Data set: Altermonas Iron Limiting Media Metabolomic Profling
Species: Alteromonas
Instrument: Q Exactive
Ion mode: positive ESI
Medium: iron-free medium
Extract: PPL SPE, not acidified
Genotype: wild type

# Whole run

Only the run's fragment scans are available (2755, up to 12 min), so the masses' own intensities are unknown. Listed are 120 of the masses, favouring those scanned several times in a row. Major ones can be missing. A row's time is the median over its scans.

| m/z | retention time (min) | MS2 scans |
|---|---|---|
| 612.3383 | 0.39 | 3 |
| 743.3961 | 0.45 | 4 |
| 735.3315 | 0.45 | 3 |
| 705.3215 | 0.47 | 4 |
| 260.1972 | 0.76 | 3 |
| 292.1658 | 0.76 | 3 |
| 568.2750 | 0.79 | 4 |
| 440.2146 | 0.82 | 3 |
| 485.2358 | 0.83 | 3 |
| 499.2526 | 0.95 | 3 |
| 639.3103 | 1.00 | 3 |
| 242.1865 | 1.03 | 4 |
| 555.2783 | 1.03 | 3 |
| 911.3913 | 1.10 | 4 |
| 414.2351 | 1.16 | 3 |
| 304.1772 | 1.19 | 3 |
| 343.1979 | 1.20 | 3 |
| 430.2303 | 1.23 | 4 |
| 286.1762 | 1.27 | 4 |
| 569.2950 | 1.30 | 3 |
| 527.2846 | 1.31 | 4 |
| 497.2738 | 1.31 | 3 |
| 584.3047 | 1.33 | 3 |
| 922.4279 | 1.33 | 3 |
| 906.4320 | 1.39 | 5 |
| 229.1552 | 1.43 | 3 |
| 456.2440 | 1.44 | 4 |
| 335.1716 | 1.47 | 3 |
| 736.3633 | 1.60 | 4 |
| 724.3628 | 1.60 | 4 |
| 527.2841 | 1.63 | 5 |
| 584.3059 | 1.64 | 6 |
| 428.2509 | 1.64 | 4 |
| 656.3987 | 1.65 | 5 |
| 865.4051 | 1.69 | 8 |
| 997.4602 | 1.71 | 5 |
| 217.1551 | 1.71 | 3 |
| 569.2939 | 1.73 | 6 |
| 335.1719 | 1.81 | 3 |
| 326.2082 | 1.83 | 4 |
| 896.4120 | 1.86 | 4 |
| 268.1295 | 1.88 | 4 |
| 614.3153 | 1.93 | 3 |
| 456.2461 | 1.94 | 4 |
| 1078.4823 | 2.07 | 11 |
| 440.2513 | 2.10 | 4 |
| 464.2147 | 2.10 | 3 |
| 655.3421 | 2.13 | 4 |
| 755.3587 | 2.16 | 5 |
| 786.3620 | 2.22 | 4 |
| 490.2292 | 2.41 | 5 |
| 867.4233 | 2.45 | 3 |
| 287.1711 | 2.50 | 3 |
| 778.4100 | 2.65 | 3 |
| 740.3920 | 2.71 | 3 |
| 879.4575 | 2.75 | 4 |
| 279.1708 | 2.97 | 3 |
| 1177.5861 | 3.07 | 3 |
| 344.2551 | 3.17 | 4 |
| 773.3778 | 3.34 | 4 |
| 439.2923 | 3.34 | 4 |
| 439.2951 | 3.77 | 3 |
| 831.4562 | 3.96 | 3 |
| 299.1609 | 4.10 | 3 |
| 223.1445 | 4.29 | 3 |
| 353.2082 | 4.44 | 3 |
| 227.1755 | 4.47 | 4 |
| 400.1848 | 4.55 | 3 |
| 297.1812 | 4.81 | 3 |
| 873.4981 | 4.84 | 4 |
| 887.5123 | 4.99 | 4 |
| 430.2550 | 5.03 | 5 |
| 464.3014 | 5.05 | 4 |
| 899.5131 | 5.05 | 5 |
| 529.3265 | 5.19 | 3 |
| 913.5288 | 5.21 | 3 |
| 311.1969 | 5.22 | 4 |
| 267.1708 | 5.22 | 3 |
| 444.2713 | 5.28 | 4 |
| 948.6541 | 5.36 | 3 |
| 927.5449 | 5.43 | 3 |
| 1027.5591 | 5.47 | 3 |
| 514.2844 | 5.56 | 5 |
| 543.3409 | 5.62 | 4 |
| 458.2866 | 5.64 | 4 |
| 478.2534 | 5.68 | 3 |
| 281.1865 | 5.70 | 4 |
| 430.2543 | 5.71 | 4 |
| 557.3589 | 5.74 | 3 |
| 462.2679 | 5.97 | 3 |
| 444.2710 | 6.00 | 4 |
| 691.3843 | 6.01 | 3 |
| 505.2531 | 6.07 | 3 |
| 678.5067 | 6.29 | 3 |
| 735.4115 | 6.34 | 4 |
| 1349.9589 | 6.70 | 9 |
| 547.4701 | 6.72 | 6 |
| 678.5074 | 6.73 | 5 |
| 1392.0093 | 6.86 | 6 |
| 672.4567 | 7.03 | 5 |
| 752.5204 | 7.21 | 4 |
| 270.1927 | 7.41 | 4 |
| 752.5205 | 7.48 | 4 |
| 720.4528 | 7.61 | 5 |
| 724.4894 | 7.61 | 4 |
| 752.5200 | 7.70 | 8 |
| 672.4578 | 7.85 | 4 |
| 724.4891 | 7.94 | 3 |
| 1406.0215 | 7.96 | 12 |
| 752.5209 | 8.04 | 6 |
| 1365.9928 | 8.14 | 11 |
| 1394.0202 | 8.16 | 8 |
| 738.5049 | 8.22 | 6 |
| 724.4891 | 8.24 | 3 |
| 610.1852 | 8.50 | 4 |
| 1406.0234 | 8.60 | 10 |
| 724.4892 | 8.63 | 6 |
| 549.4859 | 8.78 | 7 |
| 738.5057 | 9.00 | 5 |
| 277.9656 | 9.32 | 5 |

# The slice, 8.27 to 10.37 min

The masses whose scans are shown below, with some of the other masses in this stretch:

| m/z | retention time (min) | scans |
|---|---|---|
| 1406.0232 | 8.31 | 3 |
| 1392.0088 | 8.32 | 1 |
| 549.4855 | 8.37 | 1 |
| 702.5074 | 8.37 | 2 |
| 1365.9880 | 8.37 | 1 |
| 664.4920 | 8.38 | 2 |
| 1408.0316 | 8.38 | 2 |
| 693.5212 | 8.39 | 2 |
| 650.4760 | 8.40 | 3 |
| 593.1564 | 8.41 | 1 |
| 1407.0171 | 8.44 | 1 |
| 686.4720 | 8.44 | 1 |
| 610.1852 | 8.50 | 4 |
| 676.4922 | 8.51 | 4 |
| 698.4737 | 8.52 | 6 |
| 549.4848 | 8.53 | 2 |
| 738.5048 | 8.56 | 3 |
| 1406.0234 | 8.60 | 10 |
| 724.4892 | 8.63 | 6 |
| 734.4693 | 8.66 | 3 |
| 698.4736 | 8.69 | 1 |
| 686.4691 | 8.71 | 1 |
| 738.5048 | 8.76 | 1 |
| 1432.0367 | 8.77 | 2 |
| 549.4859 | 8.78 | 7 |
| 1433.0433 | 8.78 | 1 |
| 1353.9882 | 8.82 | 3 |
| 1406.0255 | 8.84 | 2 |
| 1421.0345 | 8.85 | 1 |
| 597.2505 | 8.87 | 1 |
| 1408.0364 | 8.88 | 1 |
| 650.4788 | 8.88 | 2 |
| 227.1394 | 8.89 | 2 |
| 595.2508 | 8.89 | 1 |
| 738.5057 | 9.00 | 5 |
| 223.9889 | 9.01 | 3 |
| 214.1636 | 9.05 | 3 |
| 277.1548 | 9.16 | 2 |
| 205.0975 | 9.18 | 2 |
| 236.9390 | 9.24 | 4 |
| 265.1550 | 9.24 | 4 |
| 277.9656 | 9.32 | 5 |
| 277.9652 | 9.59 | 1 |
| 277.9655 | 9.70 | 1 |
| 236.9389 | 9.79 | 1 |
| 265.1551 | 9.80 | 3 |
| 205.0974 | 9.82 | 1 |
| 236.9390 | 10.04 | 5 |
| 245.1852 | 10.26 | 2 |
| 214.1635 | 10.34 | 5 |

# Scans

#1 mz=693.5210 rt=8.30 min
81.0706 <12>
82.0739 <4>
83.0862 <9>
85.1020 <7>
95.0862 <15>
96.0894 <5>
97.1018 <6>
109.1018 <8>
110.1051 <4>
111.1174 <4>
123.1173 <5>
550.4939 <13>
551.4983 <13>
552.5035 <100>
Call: Fragments: 109.1018 C8H13+, 95.0862 C7H11+, 83.0862 C6H11+, 81.0706 C6H9+. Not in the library, but it fragments like PE 31:1 offset by +17.0265 = +H3N. That gives C36H74N2O8P+. The link is tentative.

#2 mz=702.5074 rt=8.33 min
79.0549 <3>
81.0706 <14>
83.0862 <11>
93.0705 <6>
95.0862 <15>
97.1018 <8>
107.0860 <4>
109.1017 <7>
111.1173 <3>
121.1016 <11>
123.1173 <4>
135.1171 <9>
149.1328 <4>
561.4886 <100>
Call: Fragments are those of a phosphatidylethanolamine. Mass fits PE 33:2, C38H72NO8P, as [M+H]+. Sum composition; the individual chains are not resolved.

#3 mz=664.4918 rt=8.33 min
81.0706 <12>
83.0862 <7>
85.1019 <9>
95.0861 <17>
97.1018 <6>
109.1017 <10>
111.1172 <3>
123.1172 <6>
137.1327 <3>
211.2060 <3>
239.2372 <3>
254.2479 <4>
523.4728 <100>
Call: phosphatidylethanolamine; PE 30:0; C35H70NO8P; [M+H]+.

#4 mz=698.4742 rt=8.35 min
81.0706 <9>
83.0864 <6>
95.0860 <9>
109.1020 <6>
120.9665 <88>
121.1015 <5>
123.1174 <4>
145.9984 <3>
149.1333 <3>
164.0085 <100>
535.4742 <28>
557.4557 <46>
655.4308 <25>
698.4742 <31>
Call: Ion C36H70NNaO8P+, likely [M+Na]+ of C36H70NO8P; structure open. Likely class: Glycerophospholipids.

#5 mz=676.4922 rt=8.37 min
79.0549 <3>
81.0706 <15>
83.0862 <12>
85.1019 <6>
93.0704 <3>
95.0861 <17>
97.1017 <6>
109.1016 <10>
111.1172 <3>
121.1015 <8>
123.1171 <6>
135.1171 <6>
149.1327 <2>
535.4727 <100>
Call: PE 31:1, C36H70NO8P, [M+H]+; phosphatidylethanolamine by its class-specific fragments. Only the total of carbons and double bonds is known.

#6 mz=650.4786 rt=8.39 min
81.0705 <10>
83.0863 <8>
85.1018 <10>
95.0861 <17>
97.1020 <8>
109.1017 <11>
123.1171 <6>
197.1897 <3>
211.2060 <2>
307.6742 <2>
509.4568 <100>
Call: Fragment formulas: 509.4568 C32H61O4+, 109.1017 C8H13+, 95.0861 C7H11+. Fragments are those of a phosphatidylethanolamine. Mass fits PE 29:0, C34H68NO8P, as [M+H]+.

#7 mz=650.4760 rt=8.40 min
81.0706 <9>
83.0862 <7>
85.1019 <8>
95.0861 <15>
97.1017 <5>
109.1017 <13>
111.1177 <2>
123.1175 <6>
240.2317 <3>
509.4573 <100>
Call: Peaks explained: 509.4573 C32H61O4+, 109.1017 C8H13+, 95.0861 C7H11+, 81.0706 C6H9+. Level 3: PE 29:0 | C34H68NO8P | [M+H]+.

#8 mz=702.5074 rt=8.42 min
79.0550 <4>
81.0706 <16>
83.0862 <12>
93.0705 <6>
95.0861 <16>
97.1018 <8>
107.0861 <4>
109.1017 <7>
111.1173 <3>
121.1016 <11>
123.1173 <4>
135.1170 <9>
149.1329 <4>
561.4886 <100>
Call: [M+H]+ of PE 33:2, C38H72NO8P (rule-based lipid annotation). Only the total of carbons and double bonds is known.

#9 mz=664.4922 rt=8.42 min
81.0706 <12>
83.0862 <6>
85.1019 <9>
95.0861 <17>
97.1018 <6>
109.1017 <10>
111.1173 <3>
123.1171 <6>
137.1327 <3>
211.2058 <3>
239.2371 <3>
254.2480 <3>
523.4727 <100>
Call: PE 30:0, C35H70NO8P, [M+H]+; phosphatidylethanolamine by its class-specific fragments. Sum composition; the individual chains are not resolved.

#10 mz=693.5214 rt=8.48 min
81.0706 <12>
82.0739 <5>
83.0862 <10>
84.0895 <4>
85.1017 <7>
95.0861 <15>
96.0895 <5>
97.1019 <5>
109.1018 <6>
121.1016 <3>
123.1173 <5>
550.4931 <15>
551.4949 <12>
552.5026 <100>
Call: Level 4: C36H74N2O8P+.

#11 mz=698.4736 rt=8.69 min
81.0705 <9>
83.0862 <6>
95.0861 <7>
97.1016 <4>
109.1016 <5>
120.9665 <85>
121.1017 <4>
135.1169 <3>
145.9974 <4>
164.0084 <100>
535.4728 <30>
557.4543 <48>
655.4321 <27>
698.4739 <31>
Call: Ion C36H70NNaO8P+, likely [M+Na]+ of C36H70NO8P; structure open. Likely class: Glycerophospholipids.

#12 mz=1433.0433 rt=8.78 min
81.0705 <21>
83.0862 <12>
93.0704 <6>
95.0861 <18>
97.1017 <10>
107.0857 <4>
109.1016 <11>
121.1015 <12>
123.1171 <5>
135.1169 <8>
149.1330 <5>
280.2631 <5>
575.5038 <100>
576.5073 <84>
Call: Small ions: 121.1015 C9H13+, 109.1016 C8H13+, 95.0861 C7H11+, 83.0862 C6H11+, 81.0705 C6H9+.

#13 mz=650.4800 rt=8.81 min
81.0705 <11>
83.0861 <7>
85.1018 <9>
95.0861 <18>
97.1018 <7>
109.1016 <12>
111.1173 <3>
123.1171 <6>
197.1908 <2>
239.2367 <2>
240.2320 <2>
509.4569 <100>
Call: Assigned product ions: 509.4569 C32H61O4+, 109.1016 C8H13+, 97.1018 C7H13+, 95.0861 C7H11+, 85.1018 C6H13+, 81.0705 C6H9+. The ion is C34H69NO8P+. Likely class: Glycerophospholipids.

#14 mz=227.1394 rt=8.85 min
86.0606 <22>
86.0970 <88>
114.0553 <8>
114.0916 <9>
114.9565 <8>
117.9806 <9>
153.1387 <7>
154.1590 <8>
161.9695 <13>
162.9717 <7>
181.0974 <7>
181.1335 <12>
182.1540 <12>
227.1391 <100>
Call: Ion C11H19N2O3+, likely [M+H]+ of C11H18N2O3; structure open. Likely class: Carboxylic acids and derivatives.
Chance of each structure for C11H18N2O3 [M+H]+:
- cyclo(L-Leu-L-4-Hyp), CC(C)CC1NC(=O)C2CC(O)CN2C1=O 0.15
- CC(C)CC1NC(=O)C2C(O)CCN2C1=O 0.11
- CCC(C)C1NC(=O)C2CC(O)CN2C1=O 0.06
- CCC(C)C1NC(=O)C2C(O)CCN2C1=O 0.04
- CC(C)CC1N=C(O)C2CCC(O)N2C1=O 0.03
- other 0.61

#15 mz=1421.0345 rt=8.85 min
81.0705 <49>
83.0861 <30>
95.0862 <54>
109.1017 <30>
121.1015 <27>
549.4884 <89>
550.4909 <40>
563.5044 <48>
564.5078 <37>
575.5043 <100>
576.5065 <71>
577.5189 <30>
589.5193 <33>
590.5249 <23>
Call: The ion is C76H148N3O16P2+. Another ion of the same compound would help confirm this. Some main peaks are unassigned, so the spectrum may be mixed.

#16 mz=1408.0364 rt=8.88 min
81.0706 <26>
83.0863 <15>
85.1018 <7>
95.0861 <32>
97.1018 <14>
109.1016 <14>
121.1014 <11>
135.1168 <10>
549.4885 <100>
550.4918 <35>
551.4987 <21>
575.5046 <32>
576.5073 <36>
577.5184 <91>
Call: The ion is C76H149N2O16P2+. Another ion of the same compound would help confirm this. Some main peaks are unassigned, so the spectrum may be mixed.

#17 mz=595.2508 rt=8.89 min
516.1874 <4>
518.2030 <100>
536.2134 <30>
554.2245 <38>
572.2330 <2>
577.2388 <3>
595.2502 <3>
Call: Formula candidates: C28H39N2O12+ 0.69. If C28H39N2O12+: fragment formulas: 554.2245 C26H36NO12+, 536.2134 C26H34NO11+, 518.2030 C26H32NO10+.

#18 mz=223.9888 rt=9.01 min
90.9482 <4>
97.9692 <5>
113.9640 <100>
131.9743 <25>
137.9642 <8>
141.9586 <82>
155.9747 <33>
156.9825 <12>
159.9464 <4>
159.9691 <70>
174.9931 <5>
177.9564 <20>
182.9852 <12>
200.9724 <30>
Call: Likely inorganic or metal-containing ion.

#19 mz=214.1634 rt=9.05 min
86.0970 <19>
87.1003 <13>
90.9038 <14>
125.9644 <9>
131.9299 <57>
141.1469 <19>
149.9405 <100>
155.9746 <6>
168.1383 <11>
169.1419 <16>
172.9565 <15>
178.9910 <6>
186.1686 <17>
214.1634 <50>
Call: Neutral losses: CO to 186.1686, CH3NO to 169.1419. Small ions: 86.0970 C5H12N+. Possible markers: 86.0970 (leucine or isoleucine immonium).

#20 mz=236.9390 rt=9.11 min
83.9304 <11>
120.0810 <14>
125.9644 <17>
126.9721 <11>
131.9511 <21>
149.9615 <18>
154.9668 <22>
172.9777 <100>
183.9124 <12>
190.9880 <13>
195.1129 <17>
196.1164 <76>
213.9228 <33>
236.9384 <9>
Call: Likely inorganic or metal-containing ion.

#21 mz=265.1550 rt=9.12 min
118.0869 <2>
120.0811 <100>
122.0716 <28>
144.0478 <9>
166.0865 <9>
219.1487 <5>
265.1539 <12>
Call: Likely Phenylalanylvaline, CC(C)C(NC(=O)C(N)Cc1ccccc1)C(=O)O or a close isomer (C14H20N2O3, [M+H]+). Likely class: Carboxylic acids and derivatives.

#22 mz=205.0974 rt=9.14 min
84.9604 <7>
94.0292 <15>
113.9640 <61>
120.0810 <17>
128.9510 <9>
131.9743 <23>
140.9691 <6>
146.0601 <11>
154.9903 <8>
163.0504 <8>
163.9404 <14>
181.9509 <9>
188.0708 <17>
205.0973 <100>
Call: Peaks explained: 188.0708 C11H10NO2+, 120.0810 C8H10N+. Ion C11H13N2O2+, likely [M+H]+ of C11H12N2O2; structure open.

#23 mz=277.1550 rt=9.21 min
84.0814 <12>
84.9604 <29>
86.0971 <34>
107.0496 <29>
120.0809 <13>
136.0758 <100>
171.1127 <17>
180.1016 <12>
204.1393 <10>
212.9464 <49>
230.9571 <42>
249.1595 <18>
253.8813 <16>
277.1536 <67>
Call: Fragments: 249.1595 C14H21N2O2+, 171.1127 C8H15N2O2+, 136.0758 C8H10NO+, 120.0809 C8H10N+, 107.0496 C7H7O+, 86.0971 C5H12N+. [M+H]+ of C15H20N2O3; a weak lead is Cyclo(Tyr-Leu), CC(C)CC1NC(=O)C(Cc2ccc(O)cc2)NC1=O or something close to it. Likely class: Carboxylic acids and derivatives.
Chance of each structure for C15H20N2O3 [M+H]+:
- Cyclo(Tyr-Leu), CC(C)CC1NC(=O)C(Cc2ccc(O)cc2)NC1=O 0.37
- CCC(C)C1NC(=O)C(Cc2ccc(O)cc2)NC1=O 0.12
- other 0.51

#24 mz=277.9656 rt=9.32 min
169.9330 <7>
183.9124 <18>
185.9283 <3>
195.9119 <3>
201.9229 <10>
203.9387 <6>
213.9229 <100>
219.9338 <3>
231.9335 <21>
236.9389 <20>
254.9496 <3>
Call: Likely inorganic or metal-containing ion.

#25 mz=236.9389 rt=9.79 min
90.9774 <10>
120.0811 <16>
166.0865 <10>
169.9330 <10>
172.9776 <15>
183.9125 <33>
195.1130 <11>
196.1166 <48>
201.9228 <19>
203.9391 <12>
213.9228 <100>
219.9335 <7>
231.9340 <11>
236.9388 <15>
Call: Likely inorganic or metal-containing ion.

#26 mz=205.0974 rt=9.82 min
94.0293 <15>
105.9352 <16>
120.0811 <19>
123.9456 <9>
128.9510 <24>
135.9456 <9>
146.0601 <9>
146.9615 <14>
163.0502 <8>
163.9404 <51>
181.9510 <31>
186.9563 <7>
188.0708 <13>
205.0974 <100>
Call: Ion formula probably C11H13N2O2+.

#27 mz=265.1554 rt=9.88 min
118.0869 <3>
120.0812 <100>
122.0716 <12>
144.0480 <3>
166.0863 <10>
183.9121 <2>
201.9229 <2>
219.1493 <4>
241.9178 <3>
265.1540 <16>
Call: Likely Phenylalanylvaline, CC(C)C(NC(=O)C(N)Cc1ccccc1)C(=O)O or a close isomer (C14H20N2O3, [M+H]+). Likely class: Carboxylic acids and derivatives.

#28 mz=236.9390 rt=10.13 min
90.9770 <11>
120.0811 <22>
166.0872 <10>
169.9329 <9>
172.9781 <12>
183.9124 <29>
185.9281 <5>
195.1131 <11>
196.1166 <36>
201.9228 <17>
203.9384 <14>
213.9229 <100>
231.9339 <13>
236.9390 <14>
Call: Likely inorganic or metal-containing ion.

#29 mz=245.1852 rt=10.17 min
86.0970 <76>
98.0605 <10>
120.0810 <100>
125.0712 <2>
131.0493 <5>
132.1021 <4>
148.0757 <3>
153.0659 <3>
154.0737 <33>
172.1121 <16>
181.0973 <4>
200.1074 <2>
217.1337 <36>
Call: Ion C12H25N2O3+, likely [M+H]+ of C12H24N2O3; structure open. A better scan would help confirm this.

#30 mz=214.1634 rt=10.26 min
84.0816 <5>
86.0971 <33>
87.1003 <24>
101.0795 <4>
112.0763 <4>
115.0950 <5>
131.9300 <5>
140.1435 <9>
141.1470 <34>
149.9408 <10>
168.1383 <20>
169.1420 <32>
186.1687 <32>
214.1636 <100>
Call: Neutral losses: CO to 186.1687, CH3NO to 169.1420. Small ions: 140.1435 C9H18N+, 86.0971 C5H12N+, 84.0816 C5H10N+. Possible markers: 86.0971 (leucine or isoleucine immonium).

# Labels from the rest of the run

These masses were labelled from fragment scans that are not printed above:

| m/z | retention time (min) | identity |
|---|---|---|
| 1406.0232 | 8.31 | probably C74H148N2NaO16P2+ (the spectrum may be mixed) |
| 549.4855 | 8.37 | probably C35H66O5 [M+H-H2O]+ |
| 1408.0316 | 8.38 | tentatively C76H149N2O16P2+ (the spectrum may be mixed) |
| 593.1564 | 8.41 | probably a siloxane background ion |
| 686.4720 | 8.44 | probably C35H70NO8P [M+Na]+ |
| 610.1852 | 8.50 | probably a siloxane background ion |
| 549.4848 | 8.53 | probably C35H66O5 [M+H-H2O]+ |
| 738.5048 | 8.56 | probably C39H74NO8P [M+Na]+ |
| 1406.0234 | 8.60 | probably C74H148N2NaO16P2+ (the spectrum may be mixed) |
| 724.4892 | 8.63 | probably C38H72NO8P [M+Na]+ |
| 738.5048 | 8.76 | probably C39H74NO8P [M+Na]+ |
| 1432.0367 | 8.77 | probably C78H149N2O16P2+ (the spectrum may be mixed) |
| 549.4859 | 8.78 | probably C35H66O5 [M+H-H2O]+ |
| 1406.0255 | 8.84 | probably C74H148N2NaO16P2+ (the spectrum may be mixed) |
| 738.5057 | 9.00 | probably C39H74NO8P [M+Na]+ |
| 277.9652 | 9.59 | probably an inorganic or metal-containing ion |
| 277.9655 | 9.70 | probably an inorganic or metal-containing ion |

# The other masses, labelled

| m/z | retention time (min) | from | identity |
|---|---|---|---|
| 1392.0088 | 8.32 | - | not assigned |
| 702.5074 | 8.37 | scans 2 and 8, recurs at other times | PE 33:2, C38H72NO8P [M+H]+ (perhaps background, or a peak's tail) |
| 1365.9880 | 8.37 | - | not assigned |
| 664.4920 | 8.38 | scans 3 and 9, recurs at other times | PE 30:0, C35H70NO8P [M+H]+ (perhaps background, or a peak's tail) |
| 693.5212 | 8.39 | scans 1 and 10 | C36H74N2O8P+ |
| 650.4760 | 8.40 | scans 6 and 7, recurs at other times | PE 29:0, C34H68NO8P [M+H]+ (perhaps background, or a peak's tail) |
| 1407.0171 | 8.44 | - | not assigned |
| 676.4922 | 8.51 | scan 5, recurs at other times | PE 31:1, C36H70NO8P [M+H]+ (perhaps background, or a peak's tail) |
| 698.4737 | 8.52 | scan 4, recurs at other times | probably C36H70NO8P [M+Na]+ (perhaps background, or a peak's tail) |
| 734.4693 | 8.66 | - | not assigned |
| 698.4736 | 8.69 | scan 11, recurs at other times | probably C36H70NO8P [M+Na]+ (perhaps background, or a peak's tail) |
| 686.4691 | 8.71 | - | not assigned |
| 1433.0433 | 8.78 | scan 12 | not assigned |
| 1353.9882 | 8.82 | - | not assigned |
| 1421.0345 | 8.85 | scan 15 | probably C76H148N3O16P2+ (the spectrum may be mixed) |
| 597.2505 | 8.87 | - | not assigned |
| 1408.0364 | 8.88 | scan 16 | probably C76H149N2O16P2+ (the spectrum may be mixed) |
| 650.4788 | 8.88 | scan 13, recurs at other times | C34H69NO8P+ (perhaps background, or a peak's tail) |
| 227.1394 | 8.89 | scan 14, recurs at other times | probably C11H18N2O3 [M+H]+ (perhaps background, or a peak's tail) |
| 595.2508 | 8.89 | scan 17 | not assigned |
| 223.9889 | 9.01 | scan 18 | probably an inorganic or metal-containing ion |
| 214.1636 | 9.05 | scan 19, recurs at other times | not assigned (perhaps background, or a peak's tail) |
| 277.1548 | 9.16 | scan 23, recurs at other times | tentatively Cyclo(Tyr-Leu) or an isomer, C15H20N2O3 [M+H]+ (perhaps background, or a peak's tail) |
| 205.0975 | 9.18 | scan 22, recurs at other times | probably C11H12N2O2 [M+H]+ (perhaps background, or a peak's tail) |
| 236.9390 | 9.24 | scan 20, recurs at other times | probably an inorganic or metal-containing ion (perhaps background, or a peak's tail) |
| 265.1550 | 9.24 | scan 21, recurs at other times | likely Phenylalanylvaline or an isomer, C14H20N2O3 [M+H]+ (perhaps background, or a peak's tail) |
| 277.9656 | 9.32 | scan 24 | probably an inorganic or metal-containing ion |
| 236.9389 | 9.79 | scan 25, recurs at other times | probably an inorganic or metal-containing ion (perhaps background, or a peak's tail) |
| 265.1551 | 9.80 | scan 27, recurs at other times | likely Phenylalanylvaline or an isomer, C14H20N2O3 [M+H]+ (perhaps background, or a peak's tail) |
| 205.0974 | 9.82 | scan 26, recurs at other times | tentatively C11H13N2O2+ (perhaps background, or a peak's tail) |
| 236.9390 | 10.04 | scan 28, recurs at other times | probably an inorganic or metal-containing ion (perhaps background, or a peak's tail) |
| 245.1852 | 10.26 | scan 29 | probably C12H24N2O3 [M+H]+ |
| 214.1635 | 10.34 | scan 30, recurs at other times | not assigned (perhaps background, or a peak's tail) |